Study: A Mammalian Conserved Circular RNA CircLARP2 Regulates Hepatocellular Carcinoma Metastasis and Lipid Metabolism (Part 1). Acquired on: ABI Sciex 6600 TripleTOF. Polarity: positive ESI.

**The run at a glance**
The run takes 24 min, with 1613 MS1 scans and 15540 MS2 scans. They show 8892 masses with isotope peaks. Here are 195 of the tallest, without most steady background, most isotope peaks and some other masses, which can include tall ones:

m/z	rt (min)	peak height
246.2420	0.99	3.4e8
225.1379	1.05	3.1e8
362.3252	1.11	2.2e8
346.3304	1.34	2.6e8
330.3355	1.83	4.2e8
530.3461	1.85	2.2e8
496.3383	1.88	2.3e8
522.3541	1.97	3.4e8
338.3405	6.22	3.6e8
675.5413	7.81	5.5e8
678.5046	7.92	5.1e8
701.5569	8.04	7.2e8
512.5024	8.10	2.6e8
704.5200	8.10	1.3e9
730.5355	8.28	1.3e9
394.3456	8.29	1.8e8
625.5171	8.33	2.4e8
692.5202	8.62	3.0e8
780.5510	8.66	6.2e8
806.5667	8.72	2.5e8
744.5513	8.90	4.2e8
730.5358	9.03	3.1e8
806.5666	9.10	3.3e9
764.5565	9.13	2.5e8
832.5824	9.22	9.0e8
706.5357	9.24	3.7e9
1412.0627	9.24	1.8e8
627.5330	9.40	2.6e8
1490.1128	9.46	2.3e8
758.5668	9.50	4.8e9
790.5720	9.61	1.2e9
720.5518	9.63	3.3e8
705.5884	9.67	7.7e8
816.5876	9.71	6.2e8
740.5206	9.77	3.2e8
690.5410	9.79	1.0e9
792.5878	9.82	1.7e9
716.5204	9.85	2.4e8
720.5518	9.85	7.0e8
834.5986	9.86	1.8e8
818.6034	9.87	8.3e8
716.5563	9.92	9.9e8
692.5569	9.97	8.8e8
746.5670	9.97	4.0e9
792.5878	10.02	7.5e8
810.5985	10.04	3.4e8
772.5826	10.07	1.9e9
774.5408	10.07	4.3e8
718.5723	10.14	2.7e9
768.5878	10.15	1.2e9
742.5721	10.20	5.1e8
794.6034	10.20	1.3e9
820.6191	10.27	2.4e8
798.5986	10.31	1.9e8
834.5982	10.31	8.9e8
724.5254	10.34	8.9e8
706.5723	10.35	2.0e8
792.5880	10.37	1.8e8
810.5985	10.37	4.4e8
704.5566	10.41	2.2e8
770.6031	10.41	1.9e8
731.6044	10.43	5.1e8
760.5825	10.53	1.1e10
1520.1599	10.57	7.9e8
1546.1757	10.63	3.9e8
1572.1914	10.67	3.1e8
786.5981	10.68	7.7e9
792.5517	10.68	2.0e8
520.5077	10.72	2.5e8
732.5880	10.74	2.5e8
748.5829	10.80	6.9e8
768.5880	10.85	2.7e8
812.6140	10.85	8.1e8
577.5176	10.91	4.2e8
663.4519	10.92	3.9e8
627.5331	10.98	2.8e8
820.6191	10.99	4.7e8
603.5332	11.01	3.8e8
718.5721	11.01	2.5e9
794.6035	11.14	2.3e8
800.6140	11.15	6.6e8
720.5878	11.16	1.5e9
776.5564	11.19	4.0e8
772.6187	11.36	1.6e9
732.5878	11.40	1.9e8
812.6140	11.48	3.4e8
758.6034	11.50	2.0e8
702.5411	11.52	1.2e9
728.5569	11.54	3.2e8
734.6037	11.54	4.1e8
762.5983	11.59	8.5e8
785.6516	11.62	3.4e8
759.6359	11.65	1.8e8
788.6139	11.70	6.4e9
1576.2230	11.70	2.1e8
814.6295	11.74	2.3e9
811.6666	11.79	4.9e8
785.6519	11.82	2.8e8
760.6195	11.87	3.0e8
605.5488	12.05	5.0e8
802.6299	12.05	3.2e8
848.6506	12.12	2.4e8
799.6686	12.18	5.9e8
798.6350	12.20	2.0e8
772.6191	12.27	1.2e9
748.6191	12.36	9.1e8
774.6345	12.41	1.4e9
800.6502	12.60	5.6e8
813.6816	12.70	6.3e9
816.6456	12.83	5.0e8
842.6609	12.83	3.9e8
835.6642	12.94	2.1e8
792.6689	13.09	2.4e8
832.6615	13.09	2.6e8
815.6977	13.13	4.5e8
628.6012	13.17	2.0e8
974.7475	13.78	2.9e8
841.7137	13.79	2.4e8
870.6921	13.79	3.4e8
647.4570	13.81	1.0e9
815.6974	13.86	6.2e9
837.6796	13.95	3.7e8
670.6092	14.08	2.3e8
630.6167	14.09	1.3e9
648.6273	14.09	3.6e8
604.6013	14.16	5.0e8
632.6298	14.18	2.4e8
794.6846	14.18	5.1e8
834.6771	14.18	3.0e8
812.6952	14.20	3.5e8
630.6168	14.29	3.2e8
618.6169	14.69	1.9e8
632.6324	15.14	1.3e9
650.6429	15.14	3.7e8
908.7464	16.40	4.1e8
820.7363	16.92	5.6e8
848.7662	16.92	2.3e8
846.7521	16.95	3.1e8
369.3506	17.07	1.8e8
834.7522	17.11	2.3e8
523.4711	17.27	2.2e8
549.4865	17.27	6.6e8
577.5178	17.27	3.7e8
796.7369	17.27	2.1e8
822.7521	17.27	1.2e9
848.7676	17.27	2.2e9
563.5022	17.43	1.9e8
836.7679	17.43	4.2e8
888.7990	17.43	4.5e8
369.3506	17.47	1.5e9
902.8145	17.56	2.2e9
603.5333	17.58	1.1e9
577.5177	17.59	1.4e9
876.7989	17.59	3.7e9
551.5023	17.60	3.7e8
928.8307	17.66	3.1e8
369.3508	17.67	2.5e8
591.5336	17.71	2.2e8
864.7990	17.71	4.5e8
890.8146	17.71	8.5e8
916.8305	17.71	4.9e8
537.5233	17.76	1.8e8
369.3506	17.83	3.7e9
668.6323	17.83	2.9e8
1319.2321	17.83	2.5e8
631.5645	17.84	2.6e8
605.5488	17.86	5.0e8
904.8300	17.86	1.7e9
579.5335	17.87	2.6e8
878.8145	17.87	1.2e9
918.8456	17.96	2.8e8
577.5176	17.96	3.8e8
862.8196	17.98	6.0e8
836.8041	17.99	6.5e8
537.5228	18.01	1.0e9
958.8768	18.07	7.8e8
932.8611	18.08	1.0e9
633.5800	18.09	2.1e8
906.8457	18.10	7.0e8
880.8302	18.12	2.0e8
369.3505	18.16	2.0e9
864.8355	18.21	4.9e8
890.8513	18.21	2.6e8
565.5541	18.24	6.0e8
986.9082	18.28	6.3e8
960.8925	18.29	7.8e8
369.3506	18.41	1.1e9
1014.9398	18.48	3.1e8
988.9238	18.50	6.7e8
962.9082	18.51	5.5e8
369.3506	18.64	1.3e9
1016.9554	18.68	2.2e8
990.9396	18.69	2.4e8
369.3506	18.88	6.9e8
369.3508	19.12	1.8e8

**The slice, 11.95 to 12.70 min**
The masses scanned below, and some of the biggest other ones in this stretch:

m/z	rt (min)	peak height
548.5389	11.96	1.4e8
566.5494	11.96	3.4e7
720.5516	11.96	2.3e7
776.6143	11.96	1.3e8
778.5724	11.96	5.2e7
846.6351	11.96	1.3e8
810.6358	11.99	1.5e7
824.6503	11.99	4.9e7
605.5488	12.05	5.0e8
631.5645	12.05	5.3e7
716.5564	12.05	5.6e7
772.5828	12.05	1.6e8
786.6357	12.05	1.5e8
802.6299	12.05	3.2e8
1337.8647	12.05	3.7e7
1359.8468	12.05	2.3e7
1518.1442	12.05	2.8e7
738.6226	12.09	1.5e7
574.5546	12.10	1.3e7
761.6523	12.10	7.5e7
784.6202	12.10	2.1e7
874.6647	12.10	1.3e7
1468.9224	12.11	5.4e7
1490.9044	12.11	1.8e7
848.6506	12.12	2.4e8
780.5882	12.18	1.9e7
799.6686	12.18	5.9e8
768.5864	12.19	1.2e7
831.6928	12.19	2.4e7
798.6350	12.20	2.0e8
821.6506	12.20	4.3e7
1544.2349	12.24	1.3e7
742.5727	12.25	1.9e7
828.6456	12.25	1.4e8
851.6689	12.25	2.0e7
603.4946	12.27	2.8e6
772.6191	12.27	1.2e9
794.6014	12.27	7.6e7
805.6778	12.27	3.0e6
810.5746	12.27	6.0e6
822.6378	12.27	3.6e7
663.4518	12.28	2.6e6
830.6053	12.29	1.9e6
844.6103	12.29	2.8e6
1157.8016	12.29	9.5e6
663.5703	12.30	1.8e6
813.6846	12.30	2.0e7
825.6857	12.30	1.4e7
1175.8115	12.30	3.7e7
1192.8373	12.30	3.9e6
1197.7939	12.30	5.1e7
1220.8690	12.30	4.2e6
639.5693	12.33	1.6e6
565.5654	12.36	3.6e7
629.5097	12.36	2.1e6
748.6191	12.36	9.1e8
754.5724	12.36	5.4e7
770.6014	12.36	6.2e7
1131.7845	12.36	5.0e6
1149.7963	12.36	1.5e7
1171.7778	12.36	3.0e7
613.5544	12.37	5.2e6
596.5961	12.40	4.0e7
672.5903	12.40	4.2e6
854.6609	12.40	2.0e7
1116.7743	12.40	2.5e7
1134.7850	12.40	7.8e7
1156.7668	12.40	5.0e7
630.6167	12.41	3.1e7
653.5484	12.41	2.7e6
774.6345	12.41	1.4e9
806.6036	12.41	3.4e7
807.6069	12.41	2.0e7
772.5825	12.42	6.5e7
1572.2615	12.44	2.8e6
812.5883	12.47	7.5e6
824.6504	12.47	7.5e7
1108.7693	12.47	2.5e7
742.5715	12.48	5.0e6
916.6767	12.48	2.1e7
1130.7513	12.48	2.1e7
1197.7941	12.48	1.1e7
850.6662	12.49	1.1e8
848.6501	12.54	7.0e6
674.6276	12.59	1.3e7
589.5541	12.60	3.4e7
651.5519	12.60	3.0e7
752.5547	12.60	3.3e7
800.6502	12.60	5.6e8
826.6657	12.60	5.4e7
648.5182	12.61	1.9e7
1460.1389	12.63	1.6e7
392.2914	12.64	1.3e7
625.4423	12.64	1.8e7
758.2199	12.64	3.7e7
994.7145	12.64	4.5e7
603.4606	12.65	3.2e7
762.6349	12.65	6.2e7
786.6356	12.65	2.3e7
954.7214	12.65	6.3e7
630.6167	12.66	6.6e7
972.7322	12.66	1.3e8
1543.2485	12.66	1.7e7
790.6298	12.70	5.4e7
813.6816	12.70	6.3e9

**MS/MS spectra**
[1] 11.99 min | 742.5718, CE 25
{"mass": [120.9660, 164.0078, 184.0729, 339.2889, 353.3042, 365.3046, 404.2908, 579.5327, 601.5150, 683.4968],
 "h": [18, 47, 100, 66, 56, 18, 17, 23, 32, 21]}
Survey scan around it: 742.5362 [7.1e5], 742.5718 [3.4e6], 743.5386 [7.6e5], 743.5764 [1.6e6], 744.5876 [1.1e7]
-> The ion is C40H82NNaO7P+. (p = 0.92). Likely class: Glycerophospholipids. Another ion of the same compound would help confirm this.
Peaks:
164.0078 C2H8NNaO4P+
339.2889 C21H39O3+
353.3042 C22H41O3+
365.3046 C23H41O3+
404.2908 C19H44NNaO4P+
579.5327 C35H72NaO4+
683.4968 C37H73NaO7P+ loss of C3H9N

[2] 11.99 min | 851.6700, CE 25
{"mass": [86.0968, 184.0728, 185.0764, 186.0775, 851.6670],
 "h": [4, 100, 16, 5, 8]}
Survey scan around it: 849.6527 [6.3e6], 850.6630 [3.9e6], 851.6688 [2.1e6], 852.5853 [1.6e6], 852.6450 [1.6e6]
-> Likely the lipid PC O-42:5 (C50H92NO7P, [M+H]+). What was isolated is the M+1 isotope of that ion. (p = 0.82)

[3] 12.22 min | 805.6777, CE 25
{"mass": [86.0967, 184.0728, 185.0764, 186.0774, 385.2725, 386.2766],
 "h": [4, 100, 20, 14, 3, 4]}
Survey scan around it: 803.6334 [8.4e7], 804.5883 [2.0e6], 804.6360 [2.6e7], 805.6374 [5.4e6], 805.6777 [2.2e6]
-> Best ion formula, uncertain: C45H94N2O7P+. (p = 0.74) The spectrum may be mixed.
Peaks:
86.0967 C5H12N+
184.0728 C5H15NO4P+

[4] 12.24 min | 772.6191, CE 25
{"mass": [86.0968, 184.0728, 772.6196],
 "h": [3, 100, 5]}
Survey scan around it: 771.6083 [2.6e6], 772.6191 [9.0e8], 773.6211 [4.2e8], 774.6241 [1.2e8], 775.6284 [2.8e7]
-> Lipid PC O-36:2 (C44H86NO7P, [M+H]+); chains and positions are not fixed. (p = 0.96).
Peaks:
184.0728 C5H15NO4P+
772.6196 C44H87NO7P+ (precursor)

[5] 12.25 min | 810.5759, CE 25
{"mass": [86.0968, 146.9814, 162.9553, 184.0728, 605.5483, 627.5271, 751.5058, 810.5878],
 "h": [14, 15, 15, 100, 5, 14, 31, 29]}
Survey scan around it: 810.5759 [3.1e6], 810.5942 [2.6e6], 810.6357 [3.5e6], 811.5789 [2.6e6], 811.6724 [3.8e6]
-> Appears at about the same time as scan 4, and the two masses fit one molecule, C44H86NO7P, as [M+H]+ there and [M+K]+ here. Likely the lipid PC O-36:2 (C44H86NO7P, [M+K]+). Another ion of the same compound would help confirm this. (p = 0.88) The spectrum may be mixed.
Peaks:
86.0968 C5H12N+
162.9553 C2H5KO4P+
751.5058 C41H77KO7P+ loss of C3H9N

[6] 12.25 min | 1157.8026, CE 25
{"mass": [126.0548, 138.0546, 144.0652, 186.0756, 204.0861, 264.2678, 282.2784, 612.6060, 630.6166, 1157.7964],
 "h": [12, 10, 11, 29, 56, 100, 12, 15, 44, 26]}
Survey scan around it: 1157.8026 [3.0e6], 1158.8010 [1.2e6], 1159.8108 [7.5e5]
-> Best ion formula, uncertain: C62H113N2O17+. Another ion of the same compound would help confirm this. (p = 0.64).
Peaks:
126.0548 C6H8NO2+
138.0546 C7H8NO2+
144.0652 C6H10NO3+
186.0756 C8H12NO4+
204.0861 C8H14NO5+
264.2678 C18H34N+
282.2784 C18H36NO+
1157.7964 C62H113N2O17+ (precursor)

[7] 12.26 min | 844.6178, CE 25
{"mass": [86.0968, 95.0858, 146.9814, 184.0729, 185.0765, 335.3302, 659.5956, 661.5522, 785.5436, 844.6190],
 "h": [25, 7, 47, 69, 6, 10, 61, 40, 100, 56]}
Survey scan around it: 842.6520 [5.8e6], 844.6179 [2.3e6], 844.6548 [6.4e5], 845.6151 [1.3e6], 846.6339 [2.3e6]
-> Ion C48H88NNaO7P+, likely [M+Na]+ of C48H88NO7P; structure open. (p = 0.79).
Peaks:
86.0968 C5H12N+
95.0858 C7H11+
146.9814 C2H5NaO4P+
335.3302 C23H43O+
785.5436 C45H79NaO7P+ loss of C3H9N
844.6190 C48H88NNaO7P+ (precursor)

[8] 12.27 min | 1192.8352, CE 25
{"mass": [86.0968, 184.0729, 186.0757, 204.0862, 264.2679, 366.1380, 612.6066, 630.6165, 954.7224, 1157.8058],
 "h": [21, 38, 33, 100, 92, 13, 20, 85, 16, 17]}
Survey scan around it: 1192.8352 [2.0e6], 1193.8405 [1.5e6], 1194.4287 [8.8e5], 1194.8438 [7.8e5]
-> Small ions: 86.0968 C5H12N+. Formula: undetermined. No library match.

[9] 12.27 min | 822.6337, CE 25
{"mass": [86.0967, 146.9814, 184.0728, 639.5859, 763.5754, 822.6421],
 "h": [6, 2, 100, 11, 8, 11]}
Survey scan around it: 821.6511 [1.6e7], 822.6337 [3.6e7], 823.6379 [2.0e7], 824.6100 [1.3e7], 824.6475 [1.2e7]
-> Tentatively the lipid PC O-40:5 (C48H88NO7P, [M+H]+). (p = 0.56).
Peaks:
86.0967 C5H12N+
184.0728 C5H15NO4P+
822.6421 C48H89NO7P+ (precursor)

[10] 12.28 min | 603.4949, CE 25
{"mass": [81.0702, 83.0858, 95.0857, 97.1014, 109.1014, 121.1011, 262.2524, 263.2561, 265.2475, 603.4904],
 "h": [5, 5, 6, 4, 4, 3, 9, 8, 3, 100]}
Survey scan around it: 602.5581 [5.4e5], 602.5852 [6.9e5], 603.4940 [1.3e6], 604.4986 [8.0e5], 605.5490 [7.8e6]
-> Small ions: 121.1011 C9H13+, 109.1014 C8H13+, 97.1014 C7H13+, 95.0857 C7H11+, 83.0858 C6H11+, 81.0702 C6H9+. Formula: undetermined. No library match.

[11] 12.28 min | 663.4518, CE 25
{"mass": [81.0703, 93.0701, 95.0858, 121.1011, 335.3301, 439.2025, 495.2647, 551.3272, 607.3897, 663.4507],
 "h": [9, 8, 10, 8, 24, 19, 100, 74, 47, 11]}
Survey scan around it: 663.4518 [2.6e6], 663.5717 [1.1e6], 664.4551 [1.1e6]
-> Likely Tris(2,4-di-tert-butylphenyl)phosphate, CC(C)(C)c1ccc(OP(=O)(Oc2ccc(C(C)(C)C)cc2C(C)(C)C)Oc2ccc(C(C)(C)C)cc2C(C)(C)C)c(C(C)(C)C)c1 or a close isomer (C42H63O4P, [M+H]+). (p = 0.71). Likely class: Organic phosphoric acids and derivatives.
Peaks:
81.0703 C6H9+
93.0701 C7H9+
95.0858 C7H11+
121.1011 C9H13+
335.3301 C23H43O+
439.2025 C26H32O4P+
495.2647 C30H40O4P+
551.3272 C34H48O4P+
607.3897 C38H56O4P+ loss of C4H8
663.4507 C42H64O4P+ (precursor)
Structure candidates for C42H63O4P [M+H]+, most likely first:
Tris(2,4-di-tert-butylphenyl)phosphate, CC(C)(C)c1ccc(OP(=O)(Oc2ccc(C(C)(C)C)cc2C(C)(C)C)Oc2ccc(C(C)(C)C)cc2C(C)(C)C)c(C(C)(C)C)c1 0.48
tris(3,5-ditert-butylphenyl) phosphate, CC(C)(C)c1cc(OP(=O)(Oc2cc(C(C)(C)C)cc(C(C)(C)C)c2)Oc2cc(C(C)(C)C)cc(C(C)(C)C)c2)cc(C(C)(C)C)c1 0.04
something else 0.48

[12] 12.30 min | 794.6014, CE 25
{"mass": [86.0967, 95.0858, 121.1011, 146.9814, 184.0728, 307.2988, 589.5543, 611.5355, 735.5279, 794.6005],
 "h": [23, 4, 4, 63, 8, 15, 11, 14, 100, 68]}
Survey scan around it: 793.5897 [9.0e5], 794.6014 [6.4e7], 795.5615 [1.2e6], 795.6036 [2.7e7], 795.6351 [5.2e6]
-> Elutes with scan 4, and the two masses fit one molecule, C44H86NO7P, as [M+H]+ there and [M+Na]+ here. Tentatively the lipid PC O-36:2 (C44H86NO7P, [M+Na]+). (p = 0.65).
Peaks:
86.0967 C5H12N+
95.0858 C7H11+
146.9814 C2H5NaO4P+
307.2988 C21H39O+
735.5279 C41H77NaO7P+ loss of C3H9N
794.6005 C44H86NNaO7P+ (precursor)

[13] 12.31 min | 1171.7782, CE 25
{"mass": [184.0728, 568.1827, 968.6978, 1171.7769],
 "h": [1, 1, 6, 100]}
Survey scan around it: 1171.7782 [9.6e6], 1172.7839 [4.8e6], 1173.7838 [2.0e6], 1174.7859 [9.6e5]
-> [M+Na]+ of C60H112N2O18; a weak lead is CCCCCCCCCCCCCC=CC(O)C(COC1OC(CO)C(OC2OC(CO)C(O)C(OC3OC(CO)C(O)C(O)C3NC(C)=O)C2O)C(O)C1O)NC(=O)CCCCCCCCCCCCCCCCCCCCC or something close to it. (p = 0.51) Likely class: Sphingolipids. Another ion of the same compound would help confirm this.

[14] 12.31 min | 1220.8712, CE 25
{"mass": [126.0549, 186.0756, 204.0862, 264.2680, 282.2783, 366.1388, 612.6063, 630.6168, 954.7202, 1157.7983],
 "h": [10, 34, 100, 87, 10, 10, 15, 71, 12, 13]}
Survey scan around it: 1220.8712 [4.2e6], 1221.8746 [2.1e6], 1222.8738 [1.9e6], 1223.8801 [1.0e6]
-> [M+NH4]+ of C64H118N2O18; a weak lead is CCCCCCCCC=CCCCCCCCCCCCCCCCC(=O)NC(COC1OC(CO)C(OC2OC(CO)C(O)C(OC3OC(CO)C(O)C(O)C3NC(C)=O)C2O)C(O)C1O)C(O)C=CCCCCCCCCCCCCC or something close to it. (p = 0.52).
Peaks:
126.0549 C6H8NO2+
186.0756 C8H12NO4+
204.0862 C8H14NO5+
264.2680 C18H34N+
282.2783 C18H36NO+
366.1388 C14H24NO10+
954.7202 C49H100N3O14+

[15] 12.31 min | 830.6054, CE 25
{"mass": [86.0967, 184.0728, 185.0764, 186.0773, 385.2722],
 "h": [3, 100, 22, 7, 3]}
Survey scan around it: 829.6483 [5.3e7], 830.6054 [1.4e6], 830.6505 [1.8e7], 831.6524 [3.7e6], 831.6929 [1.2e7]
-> Best ion formula, uncertain: C49H85NO7P+. The spectrum may be mixed.
Peaks:
184.0728 C5H15NO4P+

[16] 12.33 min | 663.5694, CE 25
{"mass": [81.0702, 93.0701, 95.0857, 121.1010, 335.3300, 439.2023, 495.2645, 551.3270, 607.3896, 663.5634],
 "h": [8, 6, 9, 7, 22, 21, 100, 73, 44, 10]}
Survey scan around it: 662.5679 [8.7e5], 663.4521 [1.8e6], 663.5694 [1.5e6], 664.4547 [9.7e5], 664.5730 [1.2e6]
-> Small ions: 121.1010 C9H13+, 95.0857 C7H11+, 93.0701 C7H9+, 81.0702 C6H9+. Formula: undetermined. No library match. The spectrum may be mixed.

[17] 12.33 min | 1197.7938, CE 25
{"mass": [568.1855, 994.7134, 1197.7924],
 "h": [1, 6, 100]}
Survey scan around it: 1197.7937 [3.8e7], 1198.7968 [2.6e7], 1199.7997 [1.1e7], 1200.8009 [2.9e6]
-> [M+Na]+ of C62H114N2O18; a weak lead is CCCCCCCCC=CCCCCCCCCCCCCCC(=O)NC(COC1OC(CO)C(OC2OC(CO)C(O)C(OC3OC(CO)C(O)C(O)C3NC(C)=O)C2O)C(O)C1O)C(O)C=CCCCCCCCCCCCCC or something close to it. (p = 0.52)

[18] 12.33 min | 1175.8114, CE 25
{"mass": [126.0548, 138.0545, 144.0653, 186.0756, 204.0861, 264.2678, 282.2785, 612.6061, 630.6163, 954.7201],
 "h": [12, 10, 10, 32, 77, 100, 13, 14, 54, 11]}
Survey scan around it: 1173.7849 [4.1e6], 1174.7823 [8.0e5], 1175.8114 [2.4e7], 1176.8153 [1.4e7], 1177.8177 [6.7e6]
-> Elutes with scan 17, and together they fit one molecule, C62H114N2O18, as [M+Na]+ there and [M+H]+ here. [M+H]+ of C62H114N2O18; a weak lead is GA2 d18:1/24:1, CCCCCCCCC=CCCCCCCCCCCCCCC(=O)NC(COC1OC(CO)C(OC2OC(CO)C(OC3OC(CO)C(O)C(O)C3NC(C)=O)C(O)C2O)C(O)C1O)C(O)C=CCCCCCCCCCCCCC or something close to it. (p = 0.53). Likely class: Sphingolipids.
Peaks:
126.0548 C6H8NO2+
138.0545 C7H8NO2+
144.0653 C6H10NO3+
186.0756 C8H12NO4+
204.0861 C8H14NO5+
264.2678 C18H34N+
282.2785 C18H36NO+
Structure candidates for C62H114N2O18 [M+H]+, most likely first:
GA2 d18:1/24:1, CCCCCCCCC=CCCCCCCCCCCCCCC(=O)NC(COC1OC(CO)C(OC2OC(CO)C(OC3OC(CO)C(O)C(O)C3NC(C)=O)C(O)C2O)C(O)C1O)C(O)C=CCCCCCCCCCCCCC 0.11
CCCCCCCCC=CCCCCCCCCCCCCCC(=O)NC(COC1OC(CO)C(OC2OC(CO)C(O)C(OC3OC(CO)C(O)C(O)C3NC(C)=O)C2O)C(O)C1O)C(O)C=CCCCCCCCCCCCCC 0.09
something else 0.80

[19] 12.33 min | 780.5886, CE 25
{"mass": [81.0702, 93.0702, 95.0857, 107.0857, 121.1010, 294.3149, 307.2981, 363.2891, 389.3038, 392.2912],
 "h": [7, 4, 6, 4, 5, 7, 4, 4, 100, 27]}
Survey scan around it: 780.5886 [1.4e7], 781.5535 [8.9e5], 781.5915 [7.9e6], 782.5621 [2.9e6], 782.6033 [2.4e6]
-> The ion is C45H83NO7P+.

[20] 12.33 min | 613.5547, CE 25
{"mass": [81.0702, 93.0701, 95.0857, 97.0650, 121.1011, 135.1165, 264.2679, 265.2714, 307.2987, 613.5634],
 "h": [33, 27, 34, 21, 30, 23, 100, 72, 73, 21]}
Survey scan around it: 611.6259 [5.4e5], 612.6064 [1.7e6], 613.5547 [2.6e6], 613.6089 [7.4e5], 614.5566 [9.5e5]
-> Small ions: 135.1165 C10H15+, 121.1011 C9H13+, 97.0650 C6H9O+, 95.0857 C7H11+, 93.0701 C7H9+, 81.0702 C6H9+. Formula: undetermined. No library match.

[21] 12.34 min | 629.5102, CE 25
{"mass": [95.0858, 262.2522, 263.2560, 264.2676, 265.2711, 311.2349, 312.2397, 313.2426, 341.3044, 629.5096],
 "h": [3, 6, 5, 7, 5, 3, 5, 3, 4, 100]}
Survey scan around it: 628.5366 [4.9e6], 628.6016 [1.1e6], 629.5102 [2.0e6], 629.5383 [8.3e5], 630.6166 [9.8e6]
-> Small ions: 95.0858 C7H11+. Formula: undetermined. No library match.

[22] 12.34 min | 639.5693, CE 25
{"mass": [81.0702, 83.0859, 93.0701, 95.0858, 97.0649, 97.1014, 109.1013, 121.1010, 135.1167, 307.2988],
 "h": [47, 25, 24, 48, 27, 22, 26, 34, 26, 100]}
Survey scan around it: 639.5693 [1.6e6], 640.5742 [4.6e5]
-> Best ion formula, uncertain: C43H75O3+.
Peaks:
81.0702 C6H9+
83.0859 C6H11+
93.0701 C7H9+
95.0858 C7H11+
97.0649 C6H9O+
97.1014 C7H13+
109.1013 C8H13+
121.1010 C9H13+
135.1167 C10H15+
307.2988 C21H39O+

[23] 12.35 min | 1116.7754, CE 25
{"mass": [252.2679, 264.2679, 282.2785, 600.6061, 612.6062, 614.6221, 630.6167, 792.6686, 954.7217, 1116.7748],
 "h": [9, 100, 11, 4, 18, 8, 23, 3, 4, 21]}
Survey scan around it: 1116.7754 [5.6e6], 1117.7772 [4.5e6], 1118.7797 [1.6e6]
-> [M+H-H2O]+ of C60H111NO18; a weak lead is iGb3Cer d18:1/24:1, CCCCCCCCC=CCCCCCCCCCCCCCC(=O)NC(COC1OC(CO)C(OC2OC(CO)C(O)C(OC3OC(CO)C(O)C(O)C3O)C2O)C(O)C1O)C(O)C=CCCCCCCCCCCCCC or something close to it. (p = 0.51). Likely class: Sphingolipids.
Peaks:
252.2679 C17H34N+
264.2679 C18H34N+
282.2785 C18H36NO+
614.6221 C42H80NO+
630.6167 C42H80NO2+
1116.7748 C60H110NO17+ (precursor)

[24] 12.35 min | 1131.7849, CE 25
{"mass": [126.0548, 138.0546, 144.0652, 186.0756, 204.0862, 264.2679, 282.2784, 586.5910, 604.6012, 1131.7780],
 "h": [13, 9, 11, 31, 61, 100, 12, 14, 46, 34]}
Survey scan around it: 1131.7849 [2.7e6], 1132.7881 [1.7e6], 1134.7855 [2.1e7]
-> Best ion formula, uncertain: C60H111N2O17+. Another ion of the same compound would help confirm this. (p = 0.78).
Peaks:
126.0548 C6H8NO2+
138.0546 C7H8NO2+
144.0652 C6H10NO3+
186.0756 C8H12NO4+
204.0862 C8H14NO5+
264.2679 C18H34N+
282.2784 C18H36NO+
1131.7780 C60H111N2O17+ (precursor)

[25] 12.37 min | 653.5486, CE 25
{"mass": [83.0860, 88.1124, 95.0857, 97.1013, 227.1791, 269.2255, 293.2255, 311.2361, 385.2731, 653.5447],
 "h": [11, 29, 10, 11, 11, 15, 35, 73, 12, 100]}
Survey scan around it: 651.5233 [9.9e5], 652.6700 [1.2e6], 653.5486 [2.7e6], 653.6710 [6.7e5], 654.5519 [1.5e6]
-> Small ions: 97.1013 C7H13+, 95.0857 C7H11+, 88.1124 C5H14N+, 83.0860 C6H11+. Formula: undetermined. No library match.

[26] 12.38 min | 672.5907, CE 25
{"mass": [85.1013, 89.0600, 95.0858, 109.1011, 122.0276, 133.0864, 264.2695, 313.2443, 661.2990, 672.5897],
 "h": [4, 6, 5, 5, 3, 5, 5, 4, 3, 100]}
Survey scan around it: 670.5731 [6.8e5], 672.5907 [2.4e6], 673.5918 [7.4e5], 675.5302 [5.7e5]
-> Best ion formula, uncertain: C43H78NO4+. Another ion of the same compound would help confirm this. (p = 0.65).
Peaks:
85.1013 C6H13+
95.0858 C7H11+
109.1011 C8H13+
264.2695 C18H34N+
672.5897 C43H78NO4+ (precursor)

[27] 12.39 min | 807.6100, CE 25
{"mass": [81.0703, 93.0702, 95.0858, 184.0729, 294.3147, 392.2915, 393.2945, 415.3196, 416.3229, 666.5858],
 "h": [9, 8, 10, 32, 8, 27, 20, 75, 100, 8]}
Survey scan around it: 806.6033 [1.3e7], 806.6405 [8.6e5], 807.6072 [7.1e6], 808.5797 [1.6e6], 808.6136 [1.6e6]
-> The ion is C47H85NO7P+. (p = 0.91) Likely class: Glycerophospholipids. What was isolated is the M+1 isotope of that ion.

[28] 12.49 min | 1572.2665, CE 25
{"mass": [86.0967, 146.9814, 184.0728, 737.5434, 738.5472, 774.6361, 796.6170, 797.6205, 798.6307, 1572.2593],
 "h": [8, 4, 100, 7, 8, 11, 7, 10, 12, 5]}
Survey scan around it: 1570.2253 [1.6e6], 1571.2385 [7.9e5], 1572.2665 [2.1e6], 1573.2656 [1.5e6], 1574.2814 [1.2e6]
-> Best ion formula, uncertain: C90H177N2O14P2+.
Peaks:
86.0967 C5H12N+
184.0728 C5H15NO4P+
1572.2593 C90H177N2O14P2+ (precursor)

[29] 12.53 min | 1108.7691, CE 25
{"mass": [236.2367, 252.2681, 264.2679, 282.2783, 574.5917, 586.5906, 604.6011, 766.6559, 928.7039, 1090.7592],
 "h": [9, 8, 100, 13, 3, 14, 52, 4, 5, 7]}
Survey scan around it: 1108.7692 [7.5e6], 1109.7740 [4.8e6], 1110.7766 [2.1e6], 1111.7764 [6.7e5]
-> Ion C58H110NO18+, likely [M+H]+ of C58H109NO18; structure open. (p = 0.99). Likely class: Sphingolipids.
Peaks:
236.2367 C16H30N+
252.2681 C17H34N+
264.2679 C18H34N+
282.2783 C18H36NO+
1090.7592 C58H108NO17+ loss of H2O
Structure candidates for C58H109NO18 [M+H]+, most likely first:
CCCCCCCCCCCCCC=CC(O)C(COC1OC(CO)C(OC2OC(CO)C(OC3OC(CO)C(O)C(O)C3O)C(O)C2O)C(O)C1O)NC(=O)CCCCCCCCCCCCCCCCCCCCC 0.29
CCCCCCCCCCCCCC=CC(O)C(COC1OC(COC2OC(CO)C(OC3OC(CO)C(O)C(O)C3O)C(O)C2O)C(O)C(O)C1O)NC(=O)CCCCCCCCCCCCCCCCCCCCC 0.10
iGb3Cer d18:1/22:0, CCCCCCCCCCCCCC=CC(O)C(COC1OC(CO)C(OC2OC(CO)C(O)C(OC3OC(CO)C(O)C(O)C3O)C2O)C(O)C1O)NC(=O)CCCCCCCCCCCCCCCCCCCCC 0.06
something else 0.55

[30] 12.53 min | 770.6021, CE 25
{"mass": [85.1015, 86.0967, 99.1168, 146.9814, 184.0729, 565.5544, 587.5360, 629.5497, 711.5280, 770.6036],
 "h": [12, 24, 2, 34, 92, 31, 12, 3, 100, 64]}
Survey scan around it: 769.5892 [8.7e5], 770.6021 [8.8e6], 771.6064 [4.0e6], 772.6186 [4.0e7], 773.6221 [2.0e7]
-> Best ion formula, uncertain: C42H86NNaO7P+. Another ion of the same compound would help confirm this. (p = 0.80).
Peaks:
85.1015 C6H13+
86.0967 C5H12N+
146.9814 C2H5NaO4P+
565.5544 C37H73O3+
587.5360 C37H72NaO3+
711.5280 C39H77NaO7P+ loss of C3H9N
770.6036 C42H86NNaO7P+ (precursor)

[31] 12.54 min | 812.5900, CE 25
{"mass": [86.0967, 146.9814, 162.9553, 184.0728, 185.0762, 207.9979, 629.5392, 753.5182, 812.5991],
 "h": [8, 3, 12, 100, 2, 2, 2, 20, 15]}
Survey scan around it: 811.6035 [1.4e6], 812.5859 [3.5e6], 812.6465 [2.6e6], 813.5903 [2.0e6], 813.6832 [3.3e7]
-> Likely the lipid PC O-36:1 (C44H88NO7P, [M+K]+). Another ion of the same compound would help confirm this. (p = 0.89).
Peaks:
86.0967 C5H12N+
162.9553 C2H5KO4P+
753.5182 C41H79KO7P+ loss of C3H9N
812.5991 C44H88KNO7P+ (precursor)

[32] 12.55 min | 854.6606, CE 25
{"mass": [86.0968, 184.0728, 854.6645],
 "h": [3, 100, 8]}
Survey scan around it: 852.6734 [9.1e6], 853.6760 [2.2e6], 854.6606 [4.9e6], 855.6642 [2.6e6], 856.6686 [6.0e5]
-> Best ion formula, uncertain: C49H93NO8P+. (p = 0.85).
Peaks:
184.0728 C5H15NO4P+
854.6645 C49H93NO8P+ (precursor)

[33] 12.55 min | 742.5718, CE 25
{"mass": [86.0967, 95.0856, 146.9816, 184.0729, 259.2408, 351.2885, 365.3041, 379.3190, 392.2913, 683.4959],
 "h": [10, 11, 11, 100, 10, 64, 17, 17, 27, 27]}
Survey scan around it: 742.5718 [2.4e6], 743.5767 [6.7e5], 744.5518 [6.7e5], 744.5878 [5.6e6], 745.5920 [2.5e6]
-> Best ion formula, uncertain: C42H81NO7P+. (p = 0.86).
Peaks:
86.0967 C5H12N+
95.0856 C7H11+
184.0729 C5H15NO4P+
351.2885 C22H39O3+
365.3041 C23H41O3+
392.2913 C20H43NO4P+

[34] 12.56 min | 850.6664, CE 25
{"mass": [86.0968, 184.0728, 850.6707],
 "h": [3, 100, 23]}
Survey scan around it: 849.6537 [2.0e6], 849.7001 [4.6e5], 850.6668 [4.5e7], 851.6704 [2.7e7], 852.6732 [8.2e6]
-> Likely the lipid PC O-42:5 (C50H92NO7P, [M+H]+). (p = 0.89).
Peaks:
184.0728 C5H15NO4P+
850.6707 C50H93NO7P+ (precursor)

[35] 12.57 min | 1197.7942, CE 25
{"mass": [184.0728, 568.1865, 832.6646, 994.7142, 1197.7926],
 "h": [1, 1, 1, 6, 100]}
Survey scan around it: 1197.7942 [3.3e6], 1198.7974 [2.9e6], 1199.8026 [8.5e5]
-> [M+Na]+ of C62H114N2O18; a weak lead is CCCCCCCCC=CCCCCCCCCCCCCCC(=O)NC(COC1OC(CO)C(OC2OC(CO)C(O)C(OC3OC(CO)C(O)C(O)C3NC(C)=O)C2O)C(O)C1O)C(O)C=CCCCCCCCCCCCCC or something close to it. (p = 0.52)

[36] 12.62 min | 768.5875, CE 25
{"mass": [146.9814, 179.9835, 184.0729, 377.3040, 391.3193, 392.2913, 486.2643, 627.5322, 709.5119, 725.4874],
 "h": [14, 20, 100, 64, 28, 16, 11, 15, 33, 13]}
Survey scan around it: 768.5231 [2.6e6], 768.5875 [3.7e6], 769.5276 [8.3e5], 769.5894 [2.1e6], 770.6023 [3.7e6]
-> Best ion formula, uncertain: C44H83NO7P+. This spectrum alone may not be enough to confirm it. (p = 0.66).
Peaks:
184.0729 C5H15NO4P+
377.3040 C24H41O3+
392.2913 C20H43NO4P+

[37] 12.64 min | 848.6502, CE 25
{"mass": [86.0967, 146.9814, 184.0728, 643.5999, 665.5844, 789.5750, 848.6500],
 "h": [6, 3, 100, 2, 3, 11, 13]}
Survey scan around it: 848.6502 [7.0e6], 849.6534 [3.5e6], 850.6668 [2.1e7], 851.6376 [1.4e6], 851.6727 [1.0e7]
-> Ion C50H91NO7P+, likely [M+H]+ of C50H90NO7P; structure open. A better scan would help confirm this. (p = 0.75).
Peaks:
86.0967 C5H12N+
184.0728 C5H15NO4P+
848.6500 C50H91NO7P+ (precursor)

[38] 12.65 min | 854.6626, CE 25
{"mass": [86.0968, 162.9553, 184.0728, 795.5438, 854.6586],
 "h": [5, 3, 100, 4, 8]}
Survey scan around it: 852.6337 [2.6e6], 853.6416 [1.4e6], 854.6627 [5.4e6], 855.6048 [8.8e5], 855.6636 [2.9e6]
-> Best ion formula, uncertain: C49H93NO8P+. (p = 0.85).
Peaks:
86.0968 C5H12N+
184.0728 C5H15NO4P+
854.6586 C49H93NO8P+ (precursor)

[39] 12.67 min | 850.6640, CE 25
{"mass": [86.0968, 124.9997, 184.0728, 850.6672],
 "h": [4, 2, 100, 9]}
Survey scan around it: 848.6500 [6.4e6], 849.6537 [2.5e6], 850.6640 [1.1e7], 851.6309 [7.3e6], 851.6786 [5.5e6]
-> Likely the lipid PC O-42:5 (C50H92NO7P, [M+H]+). (p = 0.89).
Peaks:
184.0728 C5H15NO4P+
850.6672 C50H93NO7P+ (precursor)

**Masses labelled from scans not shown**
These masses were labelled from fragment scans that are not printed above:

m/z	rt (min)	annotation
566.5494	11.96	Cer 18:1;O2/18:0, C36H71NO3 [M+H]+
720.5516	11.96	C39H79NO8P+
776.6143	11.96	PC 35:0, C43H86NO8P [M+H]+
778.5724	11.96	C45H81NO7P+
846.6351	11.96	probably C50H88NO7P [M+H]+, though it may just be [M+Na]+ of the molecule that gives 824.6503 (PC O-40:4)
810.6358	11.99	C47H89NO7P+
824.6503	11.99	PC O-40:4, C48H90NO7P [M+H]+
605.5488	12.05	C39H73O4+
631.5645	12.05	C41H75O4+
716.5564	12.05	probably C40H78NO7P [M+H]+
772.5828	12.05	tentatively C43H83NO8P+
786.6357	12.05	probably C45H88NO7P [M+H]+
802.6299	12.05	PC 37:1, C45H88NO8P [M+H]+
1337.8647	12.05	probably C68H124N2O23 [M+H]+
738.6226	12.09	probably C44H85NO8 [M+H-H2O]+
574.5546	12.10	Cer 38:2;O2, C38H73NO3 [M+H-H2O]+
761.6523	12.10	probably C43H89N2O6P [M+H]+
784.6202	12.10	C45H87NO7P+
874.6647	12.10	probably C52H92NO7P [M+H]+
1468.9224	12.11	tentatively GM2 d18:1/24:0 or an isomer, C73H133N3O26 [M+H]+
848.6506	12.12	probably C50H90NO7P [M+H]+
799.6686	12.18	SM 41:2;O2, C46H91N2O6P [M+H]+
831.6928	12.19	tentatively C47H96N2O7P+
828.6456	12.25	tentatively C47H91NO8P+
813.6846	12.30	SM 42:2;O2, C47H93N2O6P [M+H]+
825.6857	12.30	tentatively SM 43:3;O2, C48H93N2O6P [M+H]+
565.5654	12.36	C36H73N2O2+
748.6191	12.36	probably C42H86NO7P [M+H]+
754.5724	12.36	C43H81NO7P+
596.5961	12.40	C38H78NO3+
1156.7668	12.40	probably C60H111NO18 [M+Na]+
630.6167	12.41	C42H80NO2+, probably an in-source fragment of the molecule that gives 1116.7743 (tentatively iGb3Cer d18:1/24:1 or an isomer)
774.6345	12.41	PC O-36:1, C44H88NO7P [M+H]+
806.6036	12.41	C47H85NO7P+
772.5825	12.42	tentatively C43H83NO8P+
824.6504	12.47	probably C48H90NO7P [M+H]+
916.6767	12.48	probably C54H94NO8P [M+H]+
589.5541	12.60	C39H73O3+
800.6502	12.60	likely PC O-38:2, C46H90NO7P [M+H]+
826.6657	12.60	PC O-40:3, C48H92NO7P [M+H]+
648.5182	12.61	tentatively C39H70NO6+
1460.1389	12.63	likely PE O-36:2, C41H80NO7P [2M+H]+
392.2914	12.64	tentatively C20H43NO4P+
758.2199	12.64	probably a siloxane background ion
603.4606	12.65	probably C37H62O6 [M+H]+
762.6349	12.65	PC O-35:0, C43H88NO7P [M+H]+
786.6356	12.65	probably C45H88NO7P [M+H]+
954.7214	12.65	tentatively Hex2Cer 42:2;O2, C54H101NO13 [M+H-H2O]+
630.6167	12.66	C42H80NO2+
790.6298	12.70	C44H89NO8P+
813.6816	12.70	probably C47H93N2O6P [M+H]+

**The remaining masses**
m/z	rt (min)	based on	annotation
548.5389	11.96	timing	probably [M+H-H2O]+ of the molecule that gives 566.5494 (Cer 18:1;O2/18:0)
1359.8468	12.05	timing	probably [M+Na]+ of the molecule that gives 1337.8647 (C68H124N2O23)
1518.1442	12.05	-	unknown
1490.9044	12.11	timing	probably [M+Na]+ of the molecule that gives 1468.9224 (tentatively GM2 d18:1/24:0 or an isomer)
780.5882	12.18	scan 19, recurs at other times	probably C45H83NO7P+ (perhaps background, or a peak's tail)
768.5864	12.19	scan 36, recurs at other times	tentatively C44H83NO7P+ (perhaps background, or a peak's tail)
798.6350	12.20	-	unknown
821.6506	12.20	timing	probably [M+Na]+ of the molecule that gives 799.6686 (SM 41:2;O2)
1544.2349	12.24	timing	probably [2M+H]+ of the molecule that gives 772.6191 (PC O-36:2)
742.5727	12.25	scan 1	probably C40H82NNaO7P+
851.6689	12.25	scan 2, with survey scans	probably an isotope peak of 850.6620
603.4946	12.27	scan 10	unknown
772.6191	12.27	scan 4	PC O-36:2, C44H86NO7P [M+H]+
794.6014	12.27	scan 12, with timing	probably [M+Na]+ of the molecule that gives 772.6191 (PC O-36:2)
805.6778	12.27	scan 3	tentatively C45H94N2O7P+ (the spectrum may be mixed)
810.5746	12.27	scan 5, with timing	probably [M+K]+ of the molecule that gives 772.6191 (PC O-36:2)
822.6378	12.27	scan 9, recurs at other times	tentatively PC O-40:5, C48H88NO7P [M+H]+ (perhaps background, or a peak's tail)
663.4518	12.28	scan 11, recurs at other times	likely Tris(2,4-di-tert-butylphenyl)phosphate or an isomer, C42H63O4P [M+H]+, usually a lab contaminant (perhaps background, or a peak's tail)
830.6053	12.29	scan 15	tentatively C49H85NO7P+ (the spectrum may be mixed)
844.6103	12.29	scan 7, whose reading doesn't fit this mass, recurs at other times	unknown (perhaps background, or a peak's tail)
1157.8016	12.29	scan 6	tentatively C62H113N2O17+
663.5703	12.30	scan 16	unknown
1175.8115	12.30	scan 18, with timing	probably [M+H]+ of the molecule that gives 1197.7939 (C62H114N2O18)
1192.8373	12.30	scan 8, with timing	probably [M+NH4]+ of the molecule that gives 1197.7939 (C62H114N2O18)
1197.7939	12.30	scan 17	tentatively CCCCCCCCC=CCCCCCCCCCCCCCC(=O)NC(COC1OC(CO)C(OC2OC(CO)C(O)C(OC3OC(CO)C(O)C(O)C3NC(C)=O)C2O)C(O)C1O)C(O)C=CCCCCCCCCCCCCC or an isomer, C62H114N2O18 [M+Na]+
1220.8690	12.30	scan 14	tentatively CCCCCCCCC=CCCCCCCCCCCCCCCCC(=O)NC(COC1OC(CO)C(OC2OC(CO)C(O)C(OC3OC(CO)C(O)C(O)C3NC(C)=O)C2O)C(O)C1O)C(O)C=CCCCCCCCCCCCCC or an isomer, C64H118N2O18 [M+NH4]+
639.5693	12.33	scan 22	tentatively C43H75O3+
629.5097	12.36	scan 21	unknown
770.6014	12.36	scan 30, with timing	probably [M+Na]+ of the molecule that gives 748.6191 (C42H86NO7P)
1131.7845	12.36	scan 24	tentatively C60H111N2O17+
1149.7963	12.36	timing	probably [M+H]+ of the molecule that gives 1171.7778 (C60H112N2O18)
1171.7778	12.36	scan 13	tentatively CCCCCCCCCCCCCC=CC(O)C(COC1OC(CO)C(OC2OC(CO)C(O)C(OC3OC(CO)C(O)C(O)C3NC(C)=O)C2O)C(O)C1O)NC(=O)CCCCCCCCCCCCCCCCCCCCC or an isomer, C60H112N2O18 [M+Na]+
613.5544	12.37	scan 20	unknown
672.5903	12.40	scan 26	tentatively C43H78NO4+
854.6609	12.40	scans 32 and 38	tentatively C49H93NO8P+
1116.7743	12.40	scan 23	tentatively iGb3Cer d18:1/24:1 or an isomer, C60H111NO18 [M+H-H2O]+
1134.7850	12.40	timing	probably [M+H]+ of the molecule that gives 1116.7743 (tentatively iGb3Cer d18:1/24:1 or an isomer)
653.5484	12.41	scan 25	unknown
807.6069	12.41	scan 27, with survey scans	probably an isotope peak of 806.6036
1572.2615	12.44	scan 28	tentatively C90H177N2O14P2+
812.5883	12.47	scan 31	likely PC O-36:1, C44H88NO7P [M+K]+
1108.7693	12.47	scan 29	probably C58H109NO18 [M+H]+
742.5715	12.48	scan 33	tentatively C42H81NO7P+
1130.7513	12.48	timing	probably [M+Na]+ of the molecule that gives 1108.7693 (C58H109NO18)
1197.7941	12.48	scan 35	tentatively CCCCCCCCC=CCCCCCCCCCCCCCC(=O)NC(COC1OC(CO)C(OC2OC(CO)C(O)C(OC3OC(CO)C(O)C(O)C3NC(C)=O)C2O)C(O)C1O)C(O)C=CCCCCCCCCCCCCC or an isomer, C62H114N2O18 [M+Na]+
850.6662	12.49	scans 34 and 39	likely PC O-42:5, C50H92NO7P [M+H]+
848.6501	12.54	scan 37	probably C50H90NO7P [M+H]+
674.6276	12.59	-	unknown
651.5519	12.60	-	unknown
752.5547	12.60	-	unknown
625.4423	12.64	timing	probably [M+Na]+ of the molecule that gives 603.4606 (C37H62O6)
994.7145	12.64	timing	probably [M+Na]+ of the molecule that gives 954.7214 (tentatively Hex2Cer 42:2;O2)
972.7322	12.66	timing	probably [M+H]+ of the molecule that gives 954.7214 (tentatively Hex2Cer 42:2;O2)
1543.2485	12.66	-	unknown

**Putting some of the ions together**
- At 11.96 min, 2 masses probably come from one molecule, Cer 18:1;O2/18:0 (C36H71NO3): 566.5494 [M+H]+ and 548.5389 [M+H-H2O]+.
- At 12.05 min, 2 masses probably come from one molecule, C68H124N2O23: 1337.8647 [M+H]+ and 1359.8468 [M+Na]+.
- At 12.11 min, 2 masses probably come from one molecule, tentatively GM2 d18:1/24:0 or an isomer (C73H133N3O26): 1468.9224 [M+H]+ and 1490.9044 [M+Na]+.
- At 12.18 min, 2 masses probably come from one molecule, SM 41:2;O2 (C46H91N2O6P): 799.6686 [M+H]+ and 821.6506 [M+Na]+.
- At 12.27 min, 4 masses probably come from one molecule, PC O-36:2 (C44H86NO7P): 772.6191 [M+H]+, 794.6014 [M+Na]+, 810.5746 [M+K]+ and 1544.2349 [2M+H]+.
- At 12.30 min, 3 masses probably come from one molecule, tentatively CCCCCCCCC=CCCCCCCCCCCCCCC(=O)NC(COC1OC(CO)C(OC2OC(CO)C(O)C(OC3OC(CO)C(O)C(O)C3NC(C)=O)C2O)C(O)C1O)C(O)C=CCCCCCCCCCCCCC or an isomer (C62H114N2O18): 1197.7939 [M+Na]+, 1175.8115 [M+H]+ and 1192.8373 [M+NH4]+.
- At 12.36 min, 2 masses probably come from one molecule, tentatively CCCCCCCCCCCCCC=CC(O)C(COC1OC(CO)C(OC2OC(CO)C(O)C(OC3OC(CO)C(O)C(O)C3NC(C)=O)C2O)C(O)C1O)NC(=O)CCCCCCCCCCCCCCCCCCCCC or an isomer (C60H112N2O18): 1171.7778 [M+Na]+ and 1149.7963 [M+H]+.
- At 12.36 min, 2 masses probably come from one molecule, C42H86NO7P: 748.6191 [M+H]+ and 770.6014 [M+Na]+.
- At 12.40 min, 3 masses probably come from one molecule, tentatively iGb3Cer d18:1/24:1 or an isomer (C60H111NO18): 1116.7743 [M+H-H2O]+, 1134.7850 [M+H]+ and 630.6167 fragment.
- At 12.47 min, 2 masses probably come from one molecule, C58H109NO18: 1108.7693 [M+H]+ and 1130.7513 [M+Na]+.
- At 12.65 min, 3 masses probably come from one molecule, tentatively Hex2Cer 42:2;O2 (C54H101NO13): 954.7214 [M+H-H2O]+, 972.7322 [M+H]+ and 994.7145 [M+Na]+.
- At 12.65 min, 2 masses probably come from one molecule, C37H62O6: 603.4606 [M+H]+ and 625.4423 [M+Na]+.